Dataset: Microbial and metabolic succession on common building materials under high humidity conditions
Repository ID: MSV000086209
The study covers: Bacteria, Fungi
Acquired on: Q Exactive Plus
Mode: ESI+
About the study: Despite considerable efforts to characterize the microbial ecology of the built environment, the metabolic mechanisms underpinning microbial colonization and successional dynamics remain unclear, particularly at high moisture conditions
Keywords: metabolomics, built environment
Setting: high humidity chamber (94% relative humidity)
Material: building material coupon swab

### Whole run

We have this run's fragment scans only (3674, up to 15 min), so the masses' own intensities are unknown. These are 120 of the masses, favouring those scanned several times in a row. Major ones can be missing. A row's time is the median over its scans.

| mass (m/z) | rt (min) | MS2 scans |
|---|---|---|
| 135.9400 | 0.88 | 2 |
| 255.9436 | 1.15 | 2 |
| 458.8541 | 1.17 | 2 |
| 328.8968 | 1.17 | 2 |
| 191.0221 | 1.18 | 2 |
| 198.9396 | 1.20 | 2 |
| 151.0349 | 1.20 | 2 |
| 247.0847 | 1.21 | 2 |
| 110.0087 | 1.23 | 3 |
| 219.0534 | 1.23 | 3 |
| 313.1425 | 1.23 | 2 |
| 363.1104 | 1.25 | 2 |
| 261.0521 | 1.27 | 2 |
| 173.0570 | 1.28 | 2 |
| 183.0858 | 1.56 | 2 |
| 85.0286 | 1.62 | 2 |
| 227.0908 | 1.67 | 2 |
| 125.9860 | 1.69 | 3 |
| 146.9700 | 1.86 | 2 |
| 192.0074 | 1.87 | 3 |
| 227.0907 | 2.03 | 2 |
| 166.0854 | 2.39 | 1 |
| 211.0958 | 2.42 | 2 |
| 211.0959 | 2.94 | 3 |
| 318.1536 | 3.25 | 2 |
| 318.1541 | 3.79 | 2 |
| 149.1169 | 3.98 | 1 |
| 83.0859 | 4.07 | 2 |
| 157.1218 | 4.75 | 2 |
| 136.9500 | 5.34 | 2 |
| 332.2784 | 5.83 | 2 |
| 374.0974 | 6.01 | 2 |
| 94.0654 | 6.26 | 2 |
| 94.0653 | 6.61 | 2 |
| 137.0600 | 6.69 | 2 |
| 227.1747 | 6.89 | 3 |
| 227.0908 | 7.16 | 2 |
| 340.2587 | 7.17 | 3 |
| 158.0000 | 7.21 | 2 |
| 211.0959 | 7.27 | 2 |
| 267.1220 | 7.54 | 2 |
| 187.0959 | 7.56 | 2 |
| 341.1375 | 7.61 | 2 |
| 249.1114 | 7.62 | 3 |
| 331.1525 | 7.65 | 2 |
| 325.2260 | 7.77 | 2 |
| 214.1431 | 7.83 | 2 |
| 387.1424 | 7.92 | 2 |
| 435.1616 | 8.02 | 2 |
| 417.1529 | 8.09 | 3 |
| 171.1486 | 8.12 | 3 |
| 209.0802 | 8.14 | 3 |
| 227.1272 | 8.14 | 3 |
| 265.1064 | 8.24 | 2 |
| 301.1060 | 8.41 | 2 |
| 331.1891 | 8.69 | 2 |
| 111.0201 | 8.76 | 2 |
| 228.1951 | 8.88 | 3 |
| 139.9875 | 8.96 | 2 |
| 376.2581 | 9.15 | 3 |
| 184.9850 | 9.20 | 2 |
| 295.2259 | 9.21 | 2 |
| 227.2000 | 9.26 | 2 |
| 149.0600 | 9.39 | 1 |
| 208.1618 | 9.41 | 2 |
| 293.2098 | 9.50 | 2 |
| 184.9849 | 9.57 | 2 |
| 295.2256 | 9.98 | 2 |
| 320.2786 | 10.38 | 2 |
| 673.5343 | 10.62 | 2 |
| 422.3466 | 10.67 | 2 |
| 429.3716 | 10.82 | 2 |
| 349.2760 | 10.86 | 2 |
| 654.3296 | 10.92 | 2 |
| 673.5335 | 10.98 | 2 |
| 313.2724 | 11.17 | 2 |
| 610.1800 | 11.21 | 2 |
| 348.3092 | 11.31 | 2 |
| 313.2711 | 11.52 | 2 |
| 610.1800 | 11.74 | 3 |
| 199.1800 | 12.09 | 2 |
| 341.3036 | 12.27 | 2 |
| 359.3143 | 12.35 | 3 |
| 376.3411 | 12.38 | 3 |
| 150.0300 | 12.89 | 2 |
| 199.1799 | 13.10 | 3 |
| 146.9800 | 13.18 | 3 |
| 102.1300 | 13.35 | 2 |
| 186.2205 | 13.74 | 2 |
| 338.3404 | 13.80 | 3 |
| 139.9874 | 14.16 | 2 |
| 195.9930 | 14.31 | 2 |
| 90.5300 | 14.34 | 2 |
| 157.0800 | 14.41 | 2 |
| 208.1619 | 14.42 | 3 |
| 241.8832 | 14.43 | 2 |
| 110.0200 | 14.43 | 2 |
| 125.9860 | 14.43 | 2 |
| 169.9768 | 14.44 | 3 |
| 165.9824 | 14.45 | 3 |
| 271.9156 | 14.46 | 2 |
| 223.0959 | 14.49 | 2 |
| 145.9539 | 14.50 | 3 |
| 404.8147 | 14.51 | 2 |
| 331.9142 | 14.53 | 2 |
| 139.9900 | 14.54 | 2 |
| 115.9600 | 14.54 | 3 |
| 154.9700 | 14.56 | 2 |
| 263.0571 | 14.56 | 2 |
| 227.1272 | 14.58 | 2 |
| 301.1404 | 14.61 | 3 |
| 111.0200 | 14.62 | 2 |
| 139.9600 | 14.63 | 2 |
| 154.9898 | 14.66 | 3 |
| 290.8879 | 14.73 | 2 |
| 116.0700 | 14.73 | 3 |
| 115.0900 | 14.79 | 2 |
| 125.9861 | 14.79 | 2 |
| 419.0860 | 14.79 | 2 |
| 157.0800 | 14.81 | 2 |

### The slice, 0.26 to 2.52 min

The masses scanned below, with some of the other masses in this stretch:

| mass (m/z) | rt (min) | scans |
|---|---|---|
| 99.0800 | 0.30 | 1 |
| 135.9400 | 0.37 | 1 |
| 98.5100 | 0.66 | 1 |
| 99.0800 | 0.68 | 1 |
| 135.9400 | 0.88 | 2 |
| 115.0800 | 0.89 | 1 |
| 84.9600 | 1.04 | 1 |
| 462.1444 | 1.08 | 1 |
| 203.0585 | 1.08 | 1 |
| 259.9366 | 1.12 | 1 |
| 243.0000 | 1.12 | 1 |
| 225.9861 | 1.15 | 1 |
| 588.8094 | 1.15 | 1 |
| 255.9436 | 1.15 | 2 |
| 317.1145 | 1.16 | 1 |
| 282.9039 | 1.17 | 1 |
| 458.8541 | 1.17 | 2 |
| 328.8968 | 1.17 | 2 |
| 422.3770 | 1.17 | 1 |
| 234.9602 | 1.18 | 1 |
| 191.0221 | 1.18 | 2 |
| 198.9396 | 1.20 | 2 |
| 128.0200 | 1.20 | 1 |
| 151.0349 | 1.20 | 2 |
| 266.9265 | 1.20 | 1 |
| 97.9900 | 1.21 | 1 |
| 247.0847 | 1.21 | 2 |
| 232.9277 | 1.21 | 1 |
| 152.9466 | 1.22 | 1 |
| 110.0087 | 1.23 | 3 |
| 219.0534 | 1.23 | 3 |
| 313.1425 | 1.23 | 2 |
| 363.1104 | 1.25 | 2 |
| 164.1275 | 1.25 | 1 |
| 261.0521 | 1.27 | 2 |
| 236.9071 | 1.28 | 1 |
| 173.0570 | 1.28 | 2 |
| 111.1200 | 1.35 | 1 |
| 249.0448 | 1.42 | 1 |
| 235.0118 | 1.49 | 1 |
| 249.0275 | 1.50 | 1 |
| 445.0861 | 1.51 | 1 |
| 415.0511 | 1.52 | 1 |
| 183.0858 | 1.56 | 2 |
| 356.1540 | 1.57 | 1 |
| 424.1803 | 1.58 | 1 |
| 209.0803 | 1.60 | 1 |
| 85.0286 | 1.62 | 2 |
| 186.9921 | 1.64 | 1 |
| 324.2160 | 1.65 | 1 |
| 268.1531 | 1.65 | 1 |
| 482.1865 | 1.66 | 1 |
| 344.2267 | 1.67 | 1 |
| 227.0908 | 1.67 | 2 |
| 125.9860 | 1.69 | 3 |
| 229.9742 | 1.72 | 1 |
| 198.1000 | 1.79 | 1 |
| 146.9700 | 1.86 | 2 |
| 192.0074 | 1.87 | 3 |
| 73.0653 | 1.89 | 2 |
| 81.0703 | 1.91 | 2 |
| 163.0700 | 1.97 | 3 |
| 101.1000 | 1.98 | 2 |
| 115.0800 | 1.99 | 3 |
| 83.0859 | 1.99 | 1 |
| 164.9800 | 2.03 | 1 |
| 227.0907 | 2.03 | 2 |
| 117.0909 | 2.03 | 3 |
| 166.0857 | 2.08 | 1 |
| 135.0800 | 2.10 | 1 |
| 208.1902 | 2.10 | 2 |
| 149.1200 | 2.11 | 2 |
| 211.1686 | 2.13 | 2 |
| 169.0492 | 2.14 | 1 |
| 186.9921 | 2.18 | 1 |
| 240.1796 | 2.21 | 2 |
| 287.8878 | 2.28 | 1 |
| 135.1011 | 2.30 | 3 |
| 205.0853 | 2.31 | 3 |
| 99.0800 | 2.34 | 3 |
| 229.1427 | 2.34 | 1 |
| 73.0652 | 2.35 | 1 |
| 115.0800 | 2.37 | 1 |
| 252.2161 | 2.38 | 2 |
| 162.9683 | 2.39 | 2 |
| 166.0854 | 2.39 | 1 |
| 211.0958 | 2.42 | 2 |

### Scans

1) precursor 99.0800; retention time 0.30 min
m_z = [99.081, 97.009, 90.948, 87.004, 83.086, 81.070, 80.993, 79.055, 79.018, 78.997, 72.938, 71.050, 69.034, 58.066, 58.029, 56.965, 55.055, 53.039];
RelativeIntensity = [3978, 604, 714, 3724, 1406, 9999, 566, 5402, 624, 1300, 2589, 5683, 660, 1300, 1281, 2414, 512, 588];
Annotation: Neutral losses: H2O to 81.070, C2H4 to 71.050. Ion formula C6H11O+; adduct and structure open.

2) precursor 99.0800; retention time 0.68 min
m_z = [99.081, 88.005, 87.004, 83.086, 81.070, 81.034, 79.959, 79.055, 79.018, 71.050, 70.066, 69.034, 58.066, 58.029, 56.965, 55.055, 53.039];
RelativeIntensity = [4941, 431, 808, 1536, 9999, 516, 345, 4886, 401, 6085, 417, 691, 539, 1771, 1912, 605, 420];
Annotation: Ion formula C6H11O+; adduct and structure open.

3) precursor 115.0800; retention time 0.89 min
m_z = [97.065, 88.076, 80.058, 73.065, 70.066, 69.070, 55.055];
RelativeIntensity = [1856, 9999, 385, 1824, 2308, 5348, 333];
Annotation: Unassigned.

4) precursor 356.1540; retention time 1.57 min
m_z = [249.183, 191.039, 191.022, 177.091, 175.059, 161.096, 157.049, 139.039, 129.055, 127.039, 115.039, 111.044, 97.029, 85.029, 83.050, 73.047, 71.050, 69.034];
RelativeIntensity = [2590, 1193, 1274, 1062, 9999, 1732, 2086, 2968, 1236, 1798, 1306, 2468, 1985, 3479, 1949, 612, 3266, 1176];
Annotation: C13H26NO10+; most likely C13H22O10 as [M+NH4]+. No structure assigned.

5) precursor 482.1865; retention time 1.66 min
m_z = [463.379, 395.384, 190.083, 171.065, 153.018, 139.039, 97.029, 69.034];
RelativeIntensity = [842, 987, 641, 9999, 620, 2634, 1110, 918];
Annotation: C19H32NO13+; most likely C19H28O13 as [M+NH4]+. No structure assigned.

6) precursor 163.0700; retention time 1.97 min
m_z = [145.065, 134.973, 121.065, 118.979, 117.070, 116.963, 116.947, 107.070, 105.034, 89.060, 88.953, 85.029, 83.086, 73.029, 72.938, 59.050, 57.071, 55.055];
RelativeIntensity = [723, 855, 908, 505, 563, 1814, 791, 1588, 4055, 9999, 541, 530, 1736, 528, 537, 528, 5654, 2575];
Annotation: Fragments with one fitting formula: 107.070 C4H11O3+, 89.060 C4H9O2+, 85.029 C4H5O2+, 73.029 C3H5O2+, 59.050 C3H7O+. Possible markers: 89.060 (polyethylene glycol unit).

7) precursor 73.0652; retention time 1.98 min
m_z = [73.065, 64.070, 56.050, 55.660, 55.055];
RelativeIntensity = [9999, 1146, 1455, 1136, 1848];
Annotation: Neutral losses: H2O to 55.055. Best ion formula, uncertain: C4H9O+. May be an in-source fragment.

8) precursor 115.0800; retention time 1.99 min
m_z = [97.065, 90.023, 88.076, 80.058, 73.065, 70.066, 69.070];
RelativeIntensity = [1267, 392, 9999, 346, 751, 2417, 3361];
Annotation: No confident match or formula.

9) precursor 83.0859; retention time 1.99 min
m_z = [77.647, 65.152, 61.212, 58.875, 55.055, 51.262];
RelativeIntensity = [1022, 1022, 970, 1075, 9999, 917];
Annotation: Neutral losses: C2H4 to 55.055. C6H11+; most likely C6H12O as [M+H-H2O]+. No structure assigned. This scan alone may not settle the call.
Structure candidates for C6H12O [M+H-H2O]+, most likely first:
2-HEXEN-1-OL, CCCC=CCO, p=19%
Cyclohexanol, OC1CCCCC1, p=6%
1-hexen-3-ol, C=CC(O)CCC, p=5%
none of these, p=70%

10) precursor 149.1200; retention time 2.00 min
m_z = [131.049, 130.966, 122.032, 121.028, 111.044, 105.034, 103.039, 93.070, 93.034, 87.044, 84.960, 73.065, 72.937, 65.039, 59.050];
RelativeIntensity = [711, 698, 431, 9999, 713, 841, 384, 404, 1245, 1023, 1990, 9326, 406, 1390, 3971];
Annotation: No annotation.

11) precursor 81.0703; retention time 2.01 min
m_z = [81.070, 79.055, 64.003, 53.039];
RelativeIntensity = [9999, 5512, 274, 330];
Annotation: Best ion formula, uncertain: C6H9+.

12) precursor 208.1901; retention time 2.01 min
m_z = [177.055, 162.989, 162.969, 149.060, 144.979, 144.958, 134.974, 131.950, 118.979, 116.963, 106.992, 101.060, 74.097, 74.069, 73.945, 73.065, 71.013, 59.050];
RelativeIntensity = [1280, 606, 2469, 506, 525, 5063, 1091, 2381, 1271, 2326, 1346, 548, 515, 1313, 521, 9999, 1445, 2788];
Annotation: C10H26NO3+; most likely C10H22O3 as [M+NH4]+. No structure assigned. Some main peaks are unassigned, so the spectrum may be mixed.

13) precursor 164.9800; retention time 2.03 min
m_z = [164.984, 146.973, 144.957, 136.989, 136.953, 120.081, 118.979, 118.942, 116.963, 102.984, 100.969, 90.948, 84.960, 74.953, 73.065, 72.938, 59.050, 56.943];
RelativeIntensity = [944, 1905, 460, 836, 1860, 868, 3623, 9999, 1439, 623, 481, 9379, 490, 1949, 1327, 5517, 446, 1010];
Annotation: Reads as inorganic or metal-containing ion.

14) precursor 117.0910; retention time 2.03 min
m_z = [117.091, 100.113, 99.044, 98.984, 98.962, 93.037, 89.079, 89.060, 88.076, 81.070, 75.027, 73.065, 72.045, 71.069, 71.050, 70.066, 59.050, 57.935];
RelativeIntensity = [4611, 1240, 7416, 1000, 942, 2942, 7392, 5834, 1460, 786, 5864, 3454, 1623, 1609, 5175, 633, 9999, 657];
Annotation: Neutral losses: C2H4 to 89.060, C2H6O to 71.050. Ion formula C6H13O2+; adduct and structure open.

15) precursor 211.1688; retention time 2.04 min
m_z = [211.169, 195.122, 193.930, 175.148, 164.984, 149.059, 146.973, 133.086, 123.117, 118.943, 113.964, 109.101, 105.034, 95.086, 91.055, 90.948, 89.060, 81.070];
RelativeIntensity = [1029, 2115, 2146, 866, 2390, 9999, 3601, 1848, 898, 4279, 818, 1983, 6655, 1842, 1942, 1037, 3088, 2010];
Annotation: C13H23O2+; most likely C13H22O2 as [M+H]+. No structure assigned. Some main peaks are unassigned, so the spectrum may be mixed.

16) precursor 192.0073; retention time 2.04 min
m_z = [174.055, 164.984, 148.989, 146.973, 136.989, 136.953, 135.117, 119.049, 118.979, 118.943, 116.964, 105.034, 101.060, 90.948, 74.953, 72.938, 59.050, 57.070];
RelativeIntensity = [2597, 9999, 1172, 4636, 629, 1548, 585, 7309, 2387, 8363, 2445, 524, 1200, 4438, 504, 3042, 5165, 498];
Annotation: Reads as inorganic or metal-containing ion.

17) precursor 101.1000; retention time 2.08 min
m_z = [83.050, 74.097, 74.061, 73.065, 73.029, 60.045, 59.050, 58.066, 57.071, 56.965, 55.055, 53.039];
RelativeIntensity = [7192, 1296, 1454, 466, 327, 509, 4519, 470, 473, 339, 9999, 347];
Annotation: Unassigned.

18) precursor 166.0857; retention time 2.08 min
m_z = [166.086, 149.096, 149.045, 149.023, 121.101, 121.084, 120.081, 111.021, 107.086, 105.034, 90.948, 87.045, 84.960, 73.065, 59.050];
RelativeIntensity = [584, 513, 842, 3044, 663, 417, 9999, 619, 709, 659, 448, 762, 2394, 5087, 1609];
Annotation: Neutral losses: CH2O2 to 120.081. Likely Phenylalanine, NC(Cc1ccccc1)C(=O)O (C9H11NO2, [M+H]+).
Structure candidates for C9H11NO2 [M+H]+, most likely first:
Phenylalanine, NC(Cc1ccccc1)C(=O)O, p=85%
none of these, p=15%

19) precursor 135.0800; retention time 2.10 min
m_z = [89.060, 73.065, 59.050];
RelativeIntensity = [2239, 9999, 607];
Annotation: Ion formula C9H11O+; adduct and structure open.

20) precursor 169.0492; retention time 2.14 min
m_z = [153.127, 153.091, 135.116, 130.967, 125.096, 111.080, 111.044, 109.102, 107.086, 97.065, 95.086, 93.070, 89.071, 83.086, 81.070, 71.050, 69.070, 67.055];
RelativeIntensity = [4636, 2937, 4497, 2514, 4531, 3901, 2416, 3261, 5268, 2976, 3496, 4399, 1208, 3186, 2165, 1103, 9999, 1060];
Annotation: Best ion formula, uncertain: C8H9O4+. Some main peaks are unassigned, so the spectrum may be mixed.

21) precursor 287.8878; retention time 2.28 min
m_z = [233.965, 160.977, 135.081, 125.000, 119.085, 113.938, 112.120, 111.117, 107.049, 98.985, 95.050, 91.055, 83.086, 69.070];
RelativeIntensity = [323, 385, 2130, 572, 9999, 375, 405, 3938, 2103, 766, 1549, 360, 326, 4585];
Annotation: Fragments with one fitting formula: 69.070 C5H9+.

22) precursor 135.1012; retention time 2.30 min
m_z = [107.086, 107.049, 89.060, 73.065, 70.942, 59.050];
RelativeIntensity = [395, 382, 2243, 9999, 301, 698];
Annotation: Neutral losses: C2H6O to 89.060. Likely 2-(2-Ethoxyethoxy)ethanol, CCOCCOCCO (C6H14O3, [M+H]+). Likely class: Organooxygen compounds.
Structure candidates for C6H14O3 [M+H]+, most likely first:
2-(2-Ethoxyethoxy)ethanol, CCOCCOCCO, p=80%
none of these, p=20%

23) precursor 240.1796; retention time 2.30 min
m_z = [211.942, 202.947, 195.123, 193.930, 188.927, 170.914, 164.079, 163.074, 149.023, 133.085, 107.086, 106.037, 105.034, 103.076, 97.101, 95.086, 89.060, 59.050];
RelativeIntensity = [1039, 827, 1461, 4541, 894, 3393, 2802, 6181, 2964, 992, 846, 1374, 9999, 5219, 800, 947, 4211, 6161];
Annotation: Neutral losses: C2H7N to 195.123. Ion formula C10H26NO5+; adduct and structure open.

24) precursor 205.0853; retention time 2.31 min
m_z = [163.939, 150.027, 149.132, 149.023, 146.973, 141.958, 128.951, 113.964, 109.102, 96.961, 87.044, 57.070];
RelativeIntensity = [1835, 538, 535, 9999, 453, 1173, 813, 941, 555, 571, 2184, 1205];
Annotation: Neutral losses: C4H8 to 149.023. Ion formula C12H13O3+; adduct and structure open. This scan alone may not settle the call.

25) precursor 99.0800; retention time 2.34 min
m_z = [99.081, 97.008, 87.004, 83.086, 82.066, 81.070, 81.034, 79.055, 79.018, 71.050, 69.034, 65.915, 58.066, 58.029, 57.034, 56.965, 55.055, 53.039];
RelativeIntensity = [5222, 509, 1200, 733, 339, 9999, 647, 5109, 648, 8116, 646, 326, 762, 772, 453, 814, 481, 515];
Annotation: Ion formula C6H11O+; adduct and structure open.

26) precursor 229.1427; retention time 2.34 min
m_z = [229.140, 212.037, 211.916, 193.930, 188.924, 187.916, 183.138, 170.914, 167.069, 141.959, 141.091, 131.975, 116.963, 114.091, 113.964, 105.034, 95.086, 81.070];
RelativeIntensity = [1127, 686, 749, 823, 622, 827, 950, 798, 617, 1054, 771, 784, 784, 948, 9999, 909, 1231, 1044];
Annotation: Best ion formula, uncertain: C10H22NaO4+. Another ion of the same compound would help confirm this. Some main peaks are unassigned, so the spectrum may be mixed.

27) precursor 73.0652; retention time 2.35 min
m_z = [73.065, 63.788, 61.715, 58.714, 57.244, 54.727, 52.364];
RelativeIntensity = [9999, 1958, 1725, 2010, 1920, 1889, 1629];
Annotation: Ion formula C4H9O+; adduct and structure open. This scan alone may not settle the call.

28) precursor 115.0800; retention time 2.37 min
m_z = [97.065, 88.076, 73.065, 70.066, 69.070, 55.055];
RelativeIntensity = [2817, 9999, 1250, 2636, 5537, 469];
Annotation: Unknown.

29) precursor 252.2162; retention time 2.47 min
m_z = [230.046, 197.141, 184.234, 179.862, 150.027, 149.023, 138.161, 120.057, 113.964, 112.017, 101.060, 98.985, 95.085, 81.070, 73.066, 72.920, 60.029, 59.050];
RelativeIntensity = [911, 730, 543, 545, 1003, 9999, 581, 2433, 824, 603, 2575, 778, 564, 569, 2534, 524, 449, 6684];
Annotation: Unassigned.

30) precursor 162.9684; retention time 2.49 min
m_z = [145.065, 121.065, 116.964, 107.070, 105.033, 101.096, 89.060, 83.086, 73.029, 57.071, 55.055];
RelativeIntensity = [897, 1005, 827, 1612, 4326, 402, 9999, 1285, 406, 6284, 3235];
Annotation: No confident match or formula.

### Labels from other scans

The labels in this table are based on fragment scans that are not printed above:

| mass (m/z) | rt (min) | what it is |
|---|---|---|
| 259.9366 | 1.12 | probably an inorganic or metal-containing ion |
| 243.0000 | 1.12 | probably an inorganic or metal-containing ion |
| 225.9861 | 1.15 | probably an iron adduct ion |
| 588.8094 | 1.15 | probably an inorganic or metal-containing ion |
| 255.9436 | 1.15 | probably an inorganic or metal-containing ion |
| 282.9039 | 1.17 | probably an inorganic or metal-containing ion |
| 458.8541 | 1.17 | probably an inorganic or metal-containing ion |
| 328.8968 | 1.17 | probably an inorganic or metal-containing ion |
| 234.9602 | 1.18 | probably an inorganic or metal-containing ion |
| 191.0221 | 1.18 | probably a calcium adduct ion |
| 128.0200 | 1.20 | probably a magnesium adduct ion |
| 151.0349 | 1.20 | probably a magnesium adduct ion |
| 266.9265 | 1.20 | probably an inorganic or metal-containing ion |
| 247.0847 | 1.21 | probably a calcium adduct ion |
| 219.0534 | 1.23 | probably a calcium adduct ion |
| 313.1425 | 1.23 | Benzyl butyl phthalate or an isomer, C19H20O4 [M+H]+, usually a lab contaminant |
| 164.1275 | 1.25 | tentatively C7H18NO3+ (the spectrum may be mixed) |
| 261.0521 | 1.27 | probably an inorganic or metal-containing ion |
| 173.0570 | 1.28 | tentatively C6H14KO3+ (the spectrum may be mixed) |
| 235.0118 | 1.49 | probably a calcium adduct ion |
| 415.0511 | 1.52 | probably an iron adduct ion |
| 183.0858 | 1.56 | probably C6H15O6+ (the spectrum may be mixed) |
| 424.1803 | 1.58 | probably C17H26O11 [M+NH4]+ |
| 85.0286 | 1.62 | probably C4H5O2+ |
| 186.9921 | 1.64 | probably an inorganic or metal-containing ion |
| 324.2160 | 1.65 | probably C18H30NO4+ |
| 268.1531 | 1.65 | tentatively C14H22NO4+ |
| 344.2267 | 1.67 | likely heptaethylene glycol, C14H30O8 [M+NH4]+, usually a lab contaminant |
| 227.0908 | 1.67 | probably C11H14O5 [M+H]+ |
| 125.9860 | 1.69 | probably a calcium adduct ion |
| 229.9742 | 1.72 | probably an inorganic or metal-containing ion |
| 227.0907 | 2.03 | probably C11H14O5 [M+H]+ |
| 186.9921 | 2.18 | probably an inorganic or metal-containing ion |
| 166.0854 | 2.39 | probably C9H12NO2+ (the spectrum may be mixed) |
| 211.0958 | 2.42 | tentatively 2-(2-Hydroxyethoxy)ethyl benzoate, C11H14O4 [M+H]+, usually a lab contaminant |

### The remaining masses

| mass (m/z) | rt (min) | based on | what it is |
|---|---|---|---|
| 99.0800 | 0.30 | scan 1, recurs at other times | probably C6H11O+ (perhaps background, or a peak's tail) |
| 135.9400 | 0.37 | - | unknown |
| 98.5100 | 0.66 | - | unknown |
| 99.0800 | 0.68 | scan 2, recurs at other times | C6H11O+ (perhaps background, or a peak's tail) |
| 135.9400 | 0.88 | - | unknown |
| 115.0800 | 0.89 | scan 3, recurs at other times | unknown (perhaps background, or a peak's tail) |
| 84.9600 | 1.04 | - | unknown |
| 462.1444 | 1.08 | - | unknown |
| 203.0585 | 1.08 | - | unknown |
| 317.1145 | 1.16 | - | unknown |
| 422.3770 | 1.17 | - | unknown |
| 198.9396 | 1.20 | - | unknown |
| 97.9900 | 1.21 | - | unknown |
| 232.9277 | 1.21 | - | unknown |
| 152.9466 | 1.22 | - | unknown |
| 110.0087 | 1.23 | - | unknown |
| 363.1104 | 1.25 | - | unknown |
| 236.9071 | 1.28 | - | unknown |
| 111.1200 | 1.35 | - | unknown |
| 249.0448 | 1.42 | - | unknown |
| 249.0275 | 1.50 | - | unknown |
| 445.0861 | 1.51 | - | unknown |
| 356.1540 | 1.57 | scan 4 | probably C13H22O10 [M+NH4]+ |
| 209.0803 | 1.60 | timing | probably [M+H-H2O]+ of the molecule that gives 227.0908 (C11H14O5) |
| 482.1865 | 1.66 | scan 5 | probably C19H28O13 [M+NH4]+ |
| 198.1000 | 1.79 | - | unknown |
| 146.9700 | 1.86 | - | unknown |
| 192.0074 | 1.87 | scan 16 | probably an inorganic or metal-containing ion |
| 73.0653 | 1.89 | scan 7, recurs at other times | tentatively C4H9O+ (perhaps background, or a peak's tail) |
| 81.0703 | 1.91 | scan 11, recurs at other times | tentatively C6H9+ (perhaps background, or a peak's tail) |
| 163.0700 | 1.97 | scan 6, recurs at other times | unknown (perhaps background, or a peak's tail) |
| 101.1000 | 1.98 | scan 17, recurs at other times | unknown (perhaps background, or a peak's tail) |
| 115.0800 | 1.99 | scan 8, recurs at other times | unknown (perhaps background, or a peak's tail) |
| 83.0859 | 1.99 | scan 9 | probably C6H12O [M+H-H2O]+ |
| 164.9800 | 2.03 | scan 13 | probably an inorganic or metal-containing ion |
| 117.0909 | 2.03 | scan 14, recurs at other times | probably C6H13O2+ (perhaps background, or a peak's tail) |
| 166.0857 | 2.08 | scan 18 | likely Phenylalanine, C9H11NO2 [M+H]+ |
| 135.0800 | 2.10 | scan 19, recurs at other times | probably C9H11O+ (perhaps background, or a peak's tail) |
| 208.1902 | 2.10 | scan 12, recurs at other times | probably C10H22O3 [M+NH4]+ (the spectrum may be mixed) (perhaps background, or a peak's tail) |
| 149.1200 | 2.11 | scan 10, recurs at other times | unknown (perhaps background, or a peak's tail) |
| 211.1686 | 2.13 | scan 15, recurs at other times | probably C13H22O2 [M+H]+ (the spectrum may be mixed) (perhaps background, or a peak's tail) |
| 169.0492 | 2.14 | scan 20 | tentatively C8H9O4+ (the spectrum may be mixed) |
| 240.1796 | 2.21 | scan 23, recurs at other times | probably C10H26NO5+ (perhaps background, or a peak's tail) |
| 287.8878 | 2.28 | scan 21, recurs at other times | unknown (perhaps background, or a peak's tail) |
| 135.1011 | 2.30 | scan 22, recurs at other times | likely 2-(2-Ethoxyethoxy)ethanol, C6H14O3 [M+H]+, usually a lab contaminant (perhaps background, or a peak's tail) |
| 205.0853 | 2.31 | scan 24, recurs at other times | probably C12H13O3+ (perhaps background, or a peak's tail) |
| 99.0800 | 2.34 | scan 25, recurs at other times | C6H11O+ (perhaps background, or a peak's tail) |
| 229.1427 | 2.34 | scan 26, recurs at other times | tentatively C10H22NaO4+ (the spectrum may be mixed) (perhaps background, or a peak's tail) |
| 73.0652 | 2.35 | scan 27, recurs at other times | probably C4H9O+ (perhaps background, or a peak's tail) |
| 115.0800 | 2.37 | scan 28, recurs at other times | unknown (perhaps background, or a peak's tail) |
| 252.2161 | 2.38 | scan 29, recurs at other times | unknown (perhaps background, or a peak's tail) |
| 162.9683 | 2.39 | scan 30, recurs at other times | unknown (perhaps background, or a peak's tail) |

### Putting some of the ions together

- At 1.67 min, 2 masses probably come from one molecule, C11H14O5: 227.0908 [M+H]+ and 209.0803 [M+H-H2O]+.